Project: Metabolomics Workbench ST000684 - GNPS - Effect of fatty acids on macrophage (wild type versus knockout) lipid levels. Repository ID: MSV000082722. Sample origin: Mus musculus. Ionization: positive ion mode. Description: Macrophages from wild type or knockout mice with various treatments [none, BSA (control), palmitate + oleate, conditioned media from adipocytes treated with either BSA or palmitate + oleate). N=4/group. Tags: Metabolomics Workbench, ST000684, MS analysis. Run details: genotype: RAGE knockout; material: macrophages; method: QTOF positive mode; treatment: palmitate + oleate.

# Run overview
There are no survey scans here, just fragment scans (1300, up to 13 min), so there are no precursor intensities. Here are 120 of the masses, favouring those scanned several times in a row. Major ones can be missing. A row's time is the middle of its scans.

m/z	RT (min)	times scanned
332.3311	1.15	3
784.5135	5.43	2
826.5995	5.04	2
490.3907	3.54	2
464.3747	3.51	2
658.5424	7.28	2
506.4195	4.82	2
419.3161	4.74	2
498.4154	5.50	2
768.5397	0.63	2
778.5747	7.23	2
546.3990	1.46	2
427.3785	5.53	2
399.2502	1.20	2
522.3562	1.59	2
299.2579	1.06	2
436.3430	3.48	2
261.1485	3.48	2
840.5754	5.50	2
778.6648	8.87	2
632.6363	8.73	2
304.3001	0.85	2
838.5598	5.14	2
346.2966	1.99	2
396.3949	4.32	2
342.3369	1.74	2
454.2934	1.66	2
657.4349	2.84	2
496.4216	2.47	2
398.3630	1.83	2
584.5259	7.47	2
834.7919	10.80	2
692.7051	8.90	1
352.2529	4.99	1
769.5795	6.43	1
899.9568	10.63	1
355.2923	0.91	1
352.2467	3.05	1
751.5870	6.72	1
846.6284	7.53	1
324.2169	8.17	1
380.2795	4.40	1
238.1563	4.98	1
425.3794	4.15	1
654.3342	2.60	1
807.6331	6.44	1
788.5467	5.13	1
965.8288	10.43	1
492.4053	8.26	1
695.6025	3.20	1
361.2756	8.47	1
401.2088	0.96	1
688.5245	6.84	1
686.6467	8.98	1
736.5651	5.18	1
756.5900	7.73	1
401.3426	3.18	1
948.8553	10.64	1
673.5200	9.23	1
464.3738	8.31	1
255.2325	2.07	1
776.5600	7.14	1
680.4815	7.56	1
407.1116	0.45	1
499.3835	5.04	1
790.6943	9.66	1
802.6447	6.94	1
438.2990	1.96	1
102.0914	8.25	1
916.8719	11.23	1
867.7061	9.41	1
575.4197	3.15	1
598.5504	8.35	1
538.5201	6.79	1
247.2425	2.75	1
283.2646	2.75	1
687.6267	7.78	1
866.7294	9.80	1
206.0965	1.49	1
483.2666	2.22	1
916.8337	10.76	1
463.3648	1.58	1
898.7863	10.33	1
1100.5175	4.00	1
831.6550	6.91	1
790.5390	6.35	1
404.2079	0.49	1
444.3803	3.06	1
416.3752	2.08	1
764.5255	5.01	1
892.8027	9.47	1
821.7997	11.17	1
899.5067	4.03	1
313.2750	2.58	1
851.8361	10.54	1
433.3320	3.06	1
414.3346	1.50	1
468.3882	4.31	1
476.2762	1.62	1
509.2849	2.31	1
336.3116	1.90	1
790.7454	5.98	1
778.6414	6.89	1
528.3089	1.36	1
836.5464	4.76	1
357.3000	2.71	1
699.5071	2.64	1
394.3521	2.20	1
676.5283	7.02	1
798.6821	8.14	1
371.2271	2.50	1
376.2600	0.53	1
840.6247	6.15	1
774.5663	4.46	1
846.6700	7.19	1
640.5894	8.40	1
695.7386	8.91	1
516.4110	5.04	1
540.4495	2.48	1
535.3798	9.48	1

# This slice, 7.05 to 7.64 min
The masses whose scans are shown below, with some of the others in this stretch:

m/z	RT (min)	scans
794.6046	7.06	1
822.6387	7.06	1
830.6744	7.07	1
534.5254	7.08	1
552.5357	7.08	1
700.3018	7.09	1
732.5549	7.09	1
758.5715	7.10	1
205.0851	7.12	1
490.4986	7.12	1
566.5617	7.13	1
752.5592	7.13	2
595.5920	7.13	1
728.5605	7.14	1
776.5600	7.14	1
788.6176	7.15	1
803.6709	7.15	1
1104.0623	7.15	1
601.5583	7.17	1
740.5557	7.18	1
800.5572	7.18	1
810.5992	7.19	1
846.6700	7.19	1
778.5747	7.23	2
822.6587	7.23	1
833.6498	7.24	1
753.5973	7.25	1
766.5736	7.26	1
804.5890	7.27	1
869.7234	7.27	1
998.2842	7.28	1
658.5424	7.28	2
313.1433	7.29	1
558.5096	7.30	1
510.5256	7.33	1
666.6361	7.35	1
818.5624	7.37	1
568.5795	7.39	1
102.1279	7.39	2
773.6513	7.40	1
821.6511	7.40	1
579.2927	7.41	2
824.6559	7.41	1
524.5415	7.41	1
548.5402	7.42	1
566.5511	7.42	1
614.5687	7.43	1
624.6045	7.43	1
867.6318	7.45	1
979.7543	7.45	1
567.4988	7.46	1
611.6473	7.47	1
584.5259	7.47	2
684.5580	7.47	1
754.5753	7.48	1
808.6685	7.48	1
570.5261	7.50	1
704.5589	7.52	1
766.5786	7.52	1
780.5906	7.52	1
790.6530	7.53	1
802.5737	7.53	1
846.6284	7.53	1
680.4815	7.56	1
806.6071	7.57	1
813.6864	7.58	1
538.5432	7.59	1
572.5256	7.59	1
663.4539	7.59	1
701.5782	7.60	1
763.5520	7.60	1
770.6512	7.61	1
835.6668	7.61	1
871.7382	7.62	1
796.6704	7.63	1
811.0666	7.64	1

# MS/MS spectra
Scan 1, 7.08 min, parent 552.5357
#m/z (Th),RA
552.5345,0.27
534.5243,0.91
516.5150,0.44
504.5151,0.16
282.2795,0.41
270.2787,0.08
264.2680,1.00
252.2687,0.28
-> Assigned ions: 534.5243 C35H68NO2+, 516.5150 C35H66NO+, 504.5151 C34H66NO+, 282.2795 C18H36NO+, 264.2680 C18H34N+, 252.2687 C17H34N+. The fragments point to ceramide: Cer 18:1;O2/17:0, C35H69NO3, [M+H]+.

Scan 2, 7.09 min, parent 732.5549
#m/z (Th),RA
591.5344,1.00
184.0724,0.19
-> Ion formula C40H79NO8P+; adduct and structure open. Likely class: Glycerophospholipids.

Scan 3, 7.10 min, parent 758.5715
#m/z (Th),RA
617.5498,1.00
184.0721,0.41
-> Ion formula C42H81NO8P+; adduct and structure open.

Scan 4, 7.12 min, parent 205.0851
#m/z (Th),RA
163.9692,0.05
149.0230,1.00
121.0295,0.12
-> Losses from the precursor: C4H8 to 149.0230. [M+H-H2O]+ of C12H14O4; probably Monobutyl phthalate, CCCCOC(=O)c1ccccc1C(=O)O or a near isomer. Likely class: Benzene and substituted derivatives.
Chance of each structure for C12H14O4 [M+H-H2O]+: Monobutyl phthalate, CCCCOC(=O)c1ccccc1C(=O)O, p=0.39; something else, p=0.61

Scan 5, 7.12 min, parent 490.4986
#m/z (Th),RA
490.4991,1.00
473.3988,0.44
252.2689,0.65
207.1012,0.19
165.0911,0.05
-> Ion formula C33H64NO+; adduct and structure open. This ion alone may not settle the call.

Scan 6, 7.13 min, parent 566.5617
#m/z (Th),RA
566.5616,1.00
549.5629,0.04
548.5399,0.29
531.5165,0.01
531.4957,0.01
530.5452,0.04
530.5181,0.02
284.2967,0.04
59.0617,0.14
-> Likely inorganic or metal-containing ion.

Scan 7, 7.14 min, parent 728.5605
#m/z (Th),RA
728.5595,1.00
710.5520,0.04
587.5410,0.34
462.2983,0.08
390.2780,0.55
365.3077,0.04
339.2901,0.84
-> Losses from the precursor: C2H8NO4P to 587.5410. Assigned product ions: 587.5410 C39H71O3+, 339.2901 C21H39O3+. Tentatively the lipid PE O-36:3 (C41H78NO7P, [M+H]+).

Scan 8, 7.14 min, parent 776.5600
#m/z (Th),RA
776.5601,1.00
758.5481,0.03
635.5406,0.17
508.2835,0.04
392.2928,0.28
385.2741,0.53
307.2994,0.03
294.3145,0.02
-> Losses from the precursor: C2H8NO4P to 635.5406. Assigned product ions: 758.5481 C45H77NO6P+, 508.2835 C27H43NO6P+, 385.2741 C25H37O3+. Tentatively the lipid PE O-40:7 (C45H78NO7P, [M+H]+).

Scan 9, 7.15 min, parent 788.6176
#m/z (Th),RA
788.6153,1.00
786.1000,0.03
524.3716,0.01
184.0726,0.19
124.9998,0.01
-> Level 3: PC 36:1 | C44H86NO8P | [M+H]+.

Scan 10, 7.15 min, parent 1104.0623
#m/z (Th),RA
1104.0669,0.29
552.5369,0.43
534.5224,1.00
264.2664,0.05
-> Comes out with scan 1, and the two masses fit one molecule, C35H69NO3, as [M+H]+ there and [2M+H]+ here. The ion is then C70H139N2O6+.

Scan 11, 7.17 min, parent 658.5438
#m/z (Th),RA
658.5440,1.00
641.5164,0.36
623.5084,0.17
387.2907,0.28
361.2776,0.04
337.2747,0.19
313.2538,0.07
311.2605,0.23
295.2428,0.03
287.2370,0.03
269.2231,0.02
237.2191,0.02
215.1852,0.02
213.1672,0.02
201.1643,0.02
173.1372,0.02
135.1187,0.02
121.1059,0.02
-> Ion formula C41H72NO5+; adduct and structure open. Likely class: Glycerolipids.

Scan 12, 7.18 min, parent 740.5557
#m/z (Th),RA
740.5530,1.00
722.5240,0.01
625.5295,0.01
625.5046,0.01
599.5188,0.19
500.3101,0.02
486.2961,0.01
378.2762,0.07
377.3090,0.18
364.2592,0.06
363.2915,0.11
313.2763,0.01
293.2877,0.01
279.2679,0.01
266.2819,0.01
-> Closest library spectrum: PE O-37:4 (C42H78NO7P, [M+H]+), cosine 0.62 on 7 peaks; too weak to name it. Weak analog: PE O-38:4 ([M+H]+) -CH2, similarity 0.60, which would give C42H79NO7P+.

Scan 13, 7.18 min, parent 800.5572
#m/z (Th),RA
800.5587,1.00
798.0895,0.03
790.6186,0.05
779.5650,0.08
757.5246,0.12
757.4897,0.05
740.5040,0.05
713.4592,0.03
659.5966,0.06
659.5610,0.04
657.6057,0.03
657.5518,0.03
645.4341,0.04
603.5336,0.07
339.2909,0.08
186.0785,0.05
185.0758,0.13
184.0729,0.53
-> Ion formula C45H80NNaO7P+; adduct and structure open. Likely class: Glycerophospholipids. This ion alone may not settle the call.

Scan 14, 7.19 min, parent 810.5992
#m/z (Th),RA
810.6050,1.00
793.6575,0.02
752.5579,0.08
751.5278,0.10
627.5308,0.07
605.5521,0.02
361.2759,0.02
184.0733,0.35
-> Comes out with scan 9, and the two masses fit one molecule, C44H86NO8P, as [M+H]+ there and [M+Na]+ here. Going by this scan only: Lipid PC 38:4 (C46H84NO8P, [M+H]+); chains and positions are not fixed.

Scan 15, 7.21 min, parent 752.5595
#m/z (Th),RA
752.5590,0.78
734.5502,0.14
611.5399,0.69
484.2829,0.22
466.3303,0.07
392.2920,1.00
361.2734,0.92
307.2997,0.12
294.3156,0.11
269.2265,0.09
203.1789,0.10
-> Peaks explained: 392.2920 C20H43NO4P+, 361.2734 C23H37O3+. Ion formula C43H79NO7P+; adduct and structure open.

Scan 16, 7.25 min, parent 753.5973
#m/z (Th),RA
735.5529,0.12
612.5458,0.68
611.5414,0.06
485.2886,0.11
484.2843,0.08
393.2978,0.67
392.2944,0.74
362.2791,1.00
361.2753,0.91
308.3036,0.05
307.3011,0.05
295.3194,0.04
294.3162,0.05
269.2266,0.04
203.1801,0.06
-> Tentative formulas, best first: C43H81N2O8+, score 0.09.

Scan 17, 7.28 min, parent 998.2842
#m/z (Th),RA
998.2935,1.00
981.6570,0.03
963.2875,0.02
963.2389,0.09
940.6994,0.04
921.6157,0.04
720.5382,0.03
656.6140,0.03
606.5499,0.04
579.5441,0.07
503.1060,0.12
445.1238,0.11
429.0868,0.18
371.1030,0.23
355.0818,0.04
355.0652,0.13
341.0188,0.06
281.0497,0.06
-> Likely siloxane background ion.

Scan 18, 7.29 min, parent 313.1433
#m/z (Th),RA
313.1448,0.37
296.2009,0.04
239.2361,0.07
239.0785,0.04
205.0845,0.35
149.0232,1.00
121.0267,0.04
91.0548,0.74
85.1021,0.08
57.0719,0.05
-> [M+H]+ of C19H20O4; probably Benzyl butyl phthalate, CCCCOC(=O)c1ccccc1C(=O)OCc1ccccc1 or a near isomer. A better scan would help confirm this.

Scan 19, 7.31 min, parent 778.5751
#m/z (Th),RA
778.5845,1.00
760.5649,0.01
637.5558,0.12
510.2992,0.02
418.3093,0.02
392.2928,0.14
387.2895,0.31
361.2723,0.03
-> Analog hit: PE O-38:6 | [M+H]+ | delta +28.0313 | +C2H4. Formula C45H80NO7P, [M+H]+. The link is tentative.

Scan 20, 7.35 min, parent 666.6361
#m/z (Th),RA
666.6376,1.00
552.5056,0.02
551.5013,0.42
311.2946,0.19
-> Likely inorganic or metal-containing ion.

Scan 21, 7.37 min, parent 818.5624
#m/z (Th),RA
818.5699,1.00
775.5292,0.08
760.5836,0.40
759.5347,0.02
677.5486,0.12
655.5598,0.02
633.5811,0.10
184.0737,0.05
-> Best ion formula, uncertain: C45H82NNaO8P+.

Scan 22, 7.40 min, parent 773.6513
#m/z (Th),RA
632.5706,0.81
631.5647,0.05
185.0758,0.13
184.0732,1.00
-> Peaks explained: 632.5706 C37H79NO4P+, 184.0732 C5H15NO4P+. Lipid SM 39:1;O2 (C44H89N2O6P, [M+H]+); chains and positions are not fixed.

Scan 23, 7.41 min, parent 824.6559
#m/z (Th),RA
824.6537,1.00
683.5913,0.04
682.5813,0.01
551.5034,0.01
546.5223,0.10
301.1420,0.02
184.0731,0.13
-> Lipid: PC O-40:4 (C48H90NO7P, [M+H]+).

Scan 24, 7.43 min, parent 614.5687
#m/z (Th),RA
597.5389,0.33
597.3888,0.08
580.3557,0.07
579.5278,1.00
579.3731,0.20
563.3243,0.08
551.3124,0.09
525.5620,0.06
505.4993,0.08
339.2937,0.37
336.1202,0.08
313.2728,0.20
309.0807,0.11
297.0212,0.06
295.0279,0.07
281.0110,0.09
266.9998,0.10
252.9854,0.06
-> Losses from the precursor: NH3 to 597.5389, H2O + NH3 to 579.5278.

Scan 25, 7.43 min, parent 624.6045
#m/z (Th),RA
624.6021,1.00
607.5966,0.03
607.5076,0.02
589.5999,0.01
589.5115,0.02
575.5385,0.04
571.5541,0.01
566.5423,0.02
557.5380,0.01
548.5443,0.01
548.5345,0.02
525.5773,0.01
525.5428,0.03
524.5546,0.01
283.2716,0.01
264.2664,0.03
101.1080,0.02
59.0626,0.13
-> Likely inorganic or metal-containing ion.

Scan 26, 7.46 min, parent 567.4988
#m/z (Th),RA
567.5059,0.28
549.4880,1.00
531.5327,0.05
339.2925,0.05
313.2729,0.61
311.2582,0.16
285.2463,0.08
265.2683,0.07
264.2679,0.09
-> Ion C35H67O5+, likely [M+H]+ of C35H66O5; structure open. Likely class: Glycerolipids.

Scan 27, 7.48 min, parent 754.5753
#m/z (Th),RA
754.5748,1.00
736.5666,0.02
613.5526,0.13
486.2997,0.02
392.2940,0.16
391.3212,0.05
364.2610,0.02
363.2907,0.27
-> Losses from the precursor: C2H8NO4P to 613.5526. Fragment formulas: 613.5526 C41H73O3+, 391.3212 C25H43O3+, 363.2907 C23H39O3+. Tentatively the lipid PE O-38:4 (C43H80NO7P, [M+H]+).

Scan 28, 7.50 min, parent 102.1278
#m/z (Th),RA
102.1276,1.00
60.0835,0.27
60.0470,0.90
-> Best ion formula, uncertain: C6H16N+.

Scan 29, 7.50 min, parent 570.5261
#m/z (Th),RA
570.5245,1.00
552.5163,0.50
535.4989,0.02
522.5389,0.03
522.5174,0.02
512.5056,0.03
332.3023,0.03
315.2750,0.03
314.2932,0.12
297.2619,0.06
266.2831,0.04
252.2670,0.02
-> Losses from the precursor: H2O to 552.5163. Best ion formula, uncertain: C36H69NNaO2+. This ion alone may not settle the call.

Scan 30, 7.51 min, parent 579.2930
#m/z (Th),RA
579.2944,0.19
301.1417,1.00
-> Best ion formula, uncertain: C32H44NaO8+.

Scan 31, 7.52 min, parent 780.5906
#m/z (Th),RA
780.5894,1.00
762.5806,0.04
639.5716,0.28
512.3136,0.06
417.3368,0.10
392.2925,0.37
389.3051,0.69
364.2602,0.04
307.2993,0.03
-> Losses from the precursor: C2H8NO4P to 639.5716. Assigned ions: 639.5716 C43H75O3+, 512.3136 C27H47NO6P+, 417.3368 C27H45O3+, 389.3051 C25H41O3+. Tentatively the lipid PE O-40:5 (C45H82NO7P, [M+H]+).

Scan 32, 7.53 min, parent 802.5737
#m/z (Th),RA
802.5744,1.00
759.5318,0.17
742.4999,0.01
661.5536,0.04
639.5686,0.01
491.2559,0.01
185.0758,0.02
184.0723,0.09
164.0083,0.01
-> Appears at about the same time as scan 31, and together they fit one molecule, C45H82NO7P, as [M+H]+ there and [M+Na]+ here. The ion is then C45H82NNaO7P+.

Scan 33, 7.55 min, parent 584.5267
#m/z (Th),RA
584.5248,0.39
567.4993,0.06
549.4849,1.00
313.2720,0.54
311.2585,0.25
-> Appears at about the same time as scan 26, and together they fit one molecule, C35H66O5, as [M+H]+ there and [M+NH4]+ here. Assigned ions: 567.4993 C35H67O5+, 549.4849 C35H65O4+, 313.2720 C19H37O3+, 311.2585 C19H35O3+. The fragments point to diacylglycerol: DG 16:0_16:1, C35H66O5, [M+NH4]+.

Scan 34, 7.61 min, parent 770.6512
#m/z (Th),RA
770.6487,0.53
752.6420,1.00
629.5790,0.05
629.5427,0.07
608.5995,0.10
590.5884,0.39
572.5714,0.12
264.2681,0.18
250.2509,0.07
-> Peaks explained: 752.6420 C45H86NO7+, 590.5884 C39H76NO2+. Ion C45H88NO8+, likely [M+H]+ of C45H87NO8; structure open. Likely class: Sphingolipids.

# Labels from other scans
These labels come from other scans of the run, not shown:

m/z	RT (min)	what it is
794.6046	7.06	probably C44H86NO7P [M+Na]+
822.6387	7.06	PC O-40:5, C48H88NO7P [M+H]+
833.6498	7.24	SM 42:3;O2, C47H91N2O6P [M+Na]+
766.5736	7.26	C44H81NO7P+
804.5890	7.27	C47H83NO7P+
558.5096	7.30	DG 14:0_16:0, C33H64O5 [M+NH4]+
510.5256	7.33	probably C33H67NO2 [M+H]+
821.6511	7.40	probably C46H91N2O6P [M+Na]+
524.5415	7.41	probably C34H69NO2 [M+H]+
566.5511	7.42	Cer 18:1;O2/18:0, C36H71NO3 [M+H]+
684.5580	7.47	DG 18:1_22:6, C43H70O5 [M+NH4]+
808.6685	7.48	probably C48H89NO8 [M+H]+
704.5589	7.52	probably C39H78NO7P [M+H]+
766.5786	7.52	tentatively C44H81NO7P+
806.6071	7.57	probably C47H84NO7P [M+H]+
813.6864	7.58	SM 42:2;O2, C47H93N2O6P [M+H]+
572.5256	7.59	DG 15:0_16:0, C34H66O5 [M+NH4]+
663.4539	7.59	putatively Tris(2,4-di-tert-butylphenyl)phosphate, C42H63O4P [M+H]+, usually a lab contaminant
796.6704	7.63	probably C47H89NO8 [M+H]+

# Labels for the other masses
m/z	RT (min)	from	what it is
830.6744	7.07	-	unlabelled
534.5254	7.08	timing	probably [M+H-H2O]+ of the molecule that gives 552.5357 (Cer 18:1;O2/17:0)
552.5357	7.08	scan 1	Cer 18:1;O2/17:0, C35H69NO3 [M+H]+
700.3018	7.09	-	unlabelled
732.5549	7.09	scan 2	C40H79NO8P+
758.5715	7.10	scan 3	C42H81NO8P+
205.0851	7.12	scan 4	likely Monobutyl phthalate or an isomer, C12H14O4 [M+H-H2O]+, usually a lab contaminant
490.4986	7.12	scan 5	probably C33H64NO+
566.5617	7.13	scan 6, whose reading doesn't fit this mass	unlabelled
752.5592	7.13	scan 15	C43H79NO7P+
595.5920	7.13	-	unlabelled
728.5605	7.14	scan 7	tentatively PE O-36:3, C41H78NO7P [M+H]+
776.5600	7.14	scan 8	tentatively PE O-40:7, C45H78NO7P [M+H]+
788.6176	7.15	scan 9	PC 36:1, C44H86NO8P [M+H]+
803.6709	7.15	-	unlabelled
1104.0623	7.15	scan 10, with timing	probably [2M+H]+ of the molecule that gives 552.5357 (Cer 18:1;O2/17:0)
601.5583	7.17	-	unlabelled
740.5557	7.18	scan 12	unlabelled
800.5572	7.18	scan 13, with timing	probably [M+Na]+ of the molecule that gives 778.5747 (C45H80NO7P)
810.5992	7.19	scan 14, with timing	PC 38:4, C46H84NO8P [M+H]+, though it may just be [M+Na]+ of the molecule that gives 788.6176 (PC 36:1)
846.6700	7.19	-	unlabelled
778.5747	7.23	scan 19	probably C45H80NO7P [M+H]+
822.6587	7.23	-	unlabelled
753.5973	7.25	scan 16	unlabelled
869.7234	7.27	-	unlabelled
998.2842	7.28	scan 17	probably a siloxane background ion
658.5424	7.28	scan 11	C41H72NO5+
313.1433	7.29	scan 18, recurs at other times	likely Benzyl butyl phthalate or an isomer, C19H20O4 [M+H]+, usually a lab contaminant (perhaps background, or a peak's tail)
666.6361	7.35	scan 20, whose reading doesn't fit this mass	unlabelled
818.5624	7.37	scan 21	tentatively C45H82NNaO8P+
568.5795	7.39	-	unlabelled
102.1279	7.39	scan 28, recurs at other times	tentatively C6H16N+ (perhaps background, or a peak's tail)
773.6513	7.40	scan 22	SM 39:1;O2, C44H89N2O6P [M+H]+
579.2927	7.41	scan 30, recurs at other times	tentatively C32H44NaO8+ (perhaps background, or a peak's tail)
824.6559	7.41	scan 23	PC O-40:4, C48H90NO7P [M+H]+
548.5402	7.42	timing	probably [M+H-H2O]+ of the molecule that gives 566.5511 (Cer 18:1;O2/18:0)
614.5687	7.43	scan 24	unlabelled
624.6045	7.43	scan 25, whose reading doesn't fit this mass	unlabelled
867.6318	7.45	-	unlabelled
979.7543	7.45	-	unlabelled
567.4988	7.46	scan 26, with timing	probably [M+H]+ of the molecule that gives 584.5259 (DG 16:0_16:1)
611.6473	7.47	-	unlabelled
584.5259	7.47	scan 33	DG 16:0_16:1, C35H66O5 [M+NH4]+
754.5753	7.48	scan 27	tentatively PE O-38:4, C43H80NO7P [M+H]+
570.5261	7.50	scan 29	tentatively C36H69NNaO2+
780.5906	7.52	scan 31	tentatively PE O-40:5, C45H82NO7P [M+H]+
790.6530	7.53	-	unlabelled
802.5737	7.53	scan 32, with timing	probably [M+Na]+ of the molecule that gives 780.5906 (tentatively PE O-40:5)
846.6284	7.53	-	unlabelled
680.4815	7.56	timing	probably [M+NH4]+ of the molecule that gives 663.4539 (putatively Tris(2,4-di-tert-butylphenyl)phosphate), usually a lab contaminant
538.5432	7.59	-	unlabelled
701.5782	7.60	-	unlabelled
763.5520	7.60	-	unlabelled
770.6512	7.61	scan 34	probably C45H87NO8 [M+H]+
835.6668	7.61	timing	probably [M+Na]+ of the molecule that gives 813.6864 (SM 42:2;O2)
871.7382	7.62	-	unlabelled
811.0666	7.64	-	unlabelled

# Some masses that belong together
- At 7.08 min, 3 masses probably come from one molecule, Cer 18:1;O2/17:0 (C35H69NO3): 552.5357 [M+H]+, 534.5254 [M+H-H2O]+ and 1104.0623 [2M+H]+.
- At 7.23 min, 2 masses probably come from one molecule, C45H80NO7P: 778.5747 [M+H]+ and 800.5572 [M+Na]+.
- At 7.42 min, 2 masses probably come from one molecule, Cer 18:1;O2/18:0 (C36H71NO3): 566.5511 [M+H]+ and 548.5402 [M+H-H2O]+.
- At 7.47 min, 2 masses probably come from one molecule, DG 16:0_16:1 (C35H66O5): 584.5259 [M+NH4]+ and 567.4988 [M+H]+.
- At 7.52 min, 2 masses probably come from one molecule, tentatively PE O-40:5 (C45H82NO7P): 780.5906 [M+H]+ and 802.5737 [M+Na]+.
- At 7.58 min, 2 masses probably come from one molecule, SM 42:2;O2 (C47H93N2O6P): 813.6864 [M+H]+ and 835.6668 [M+Na]+.
- At 7.59 min, 2 masses probably come from one molecule, putatively Tris(2,4-di-tert-butylphenyl)phosphate (C42H63O4P), usually a lab contaminant: 663.4539 [M+H]+ and 680.4815 [M+NH4]+.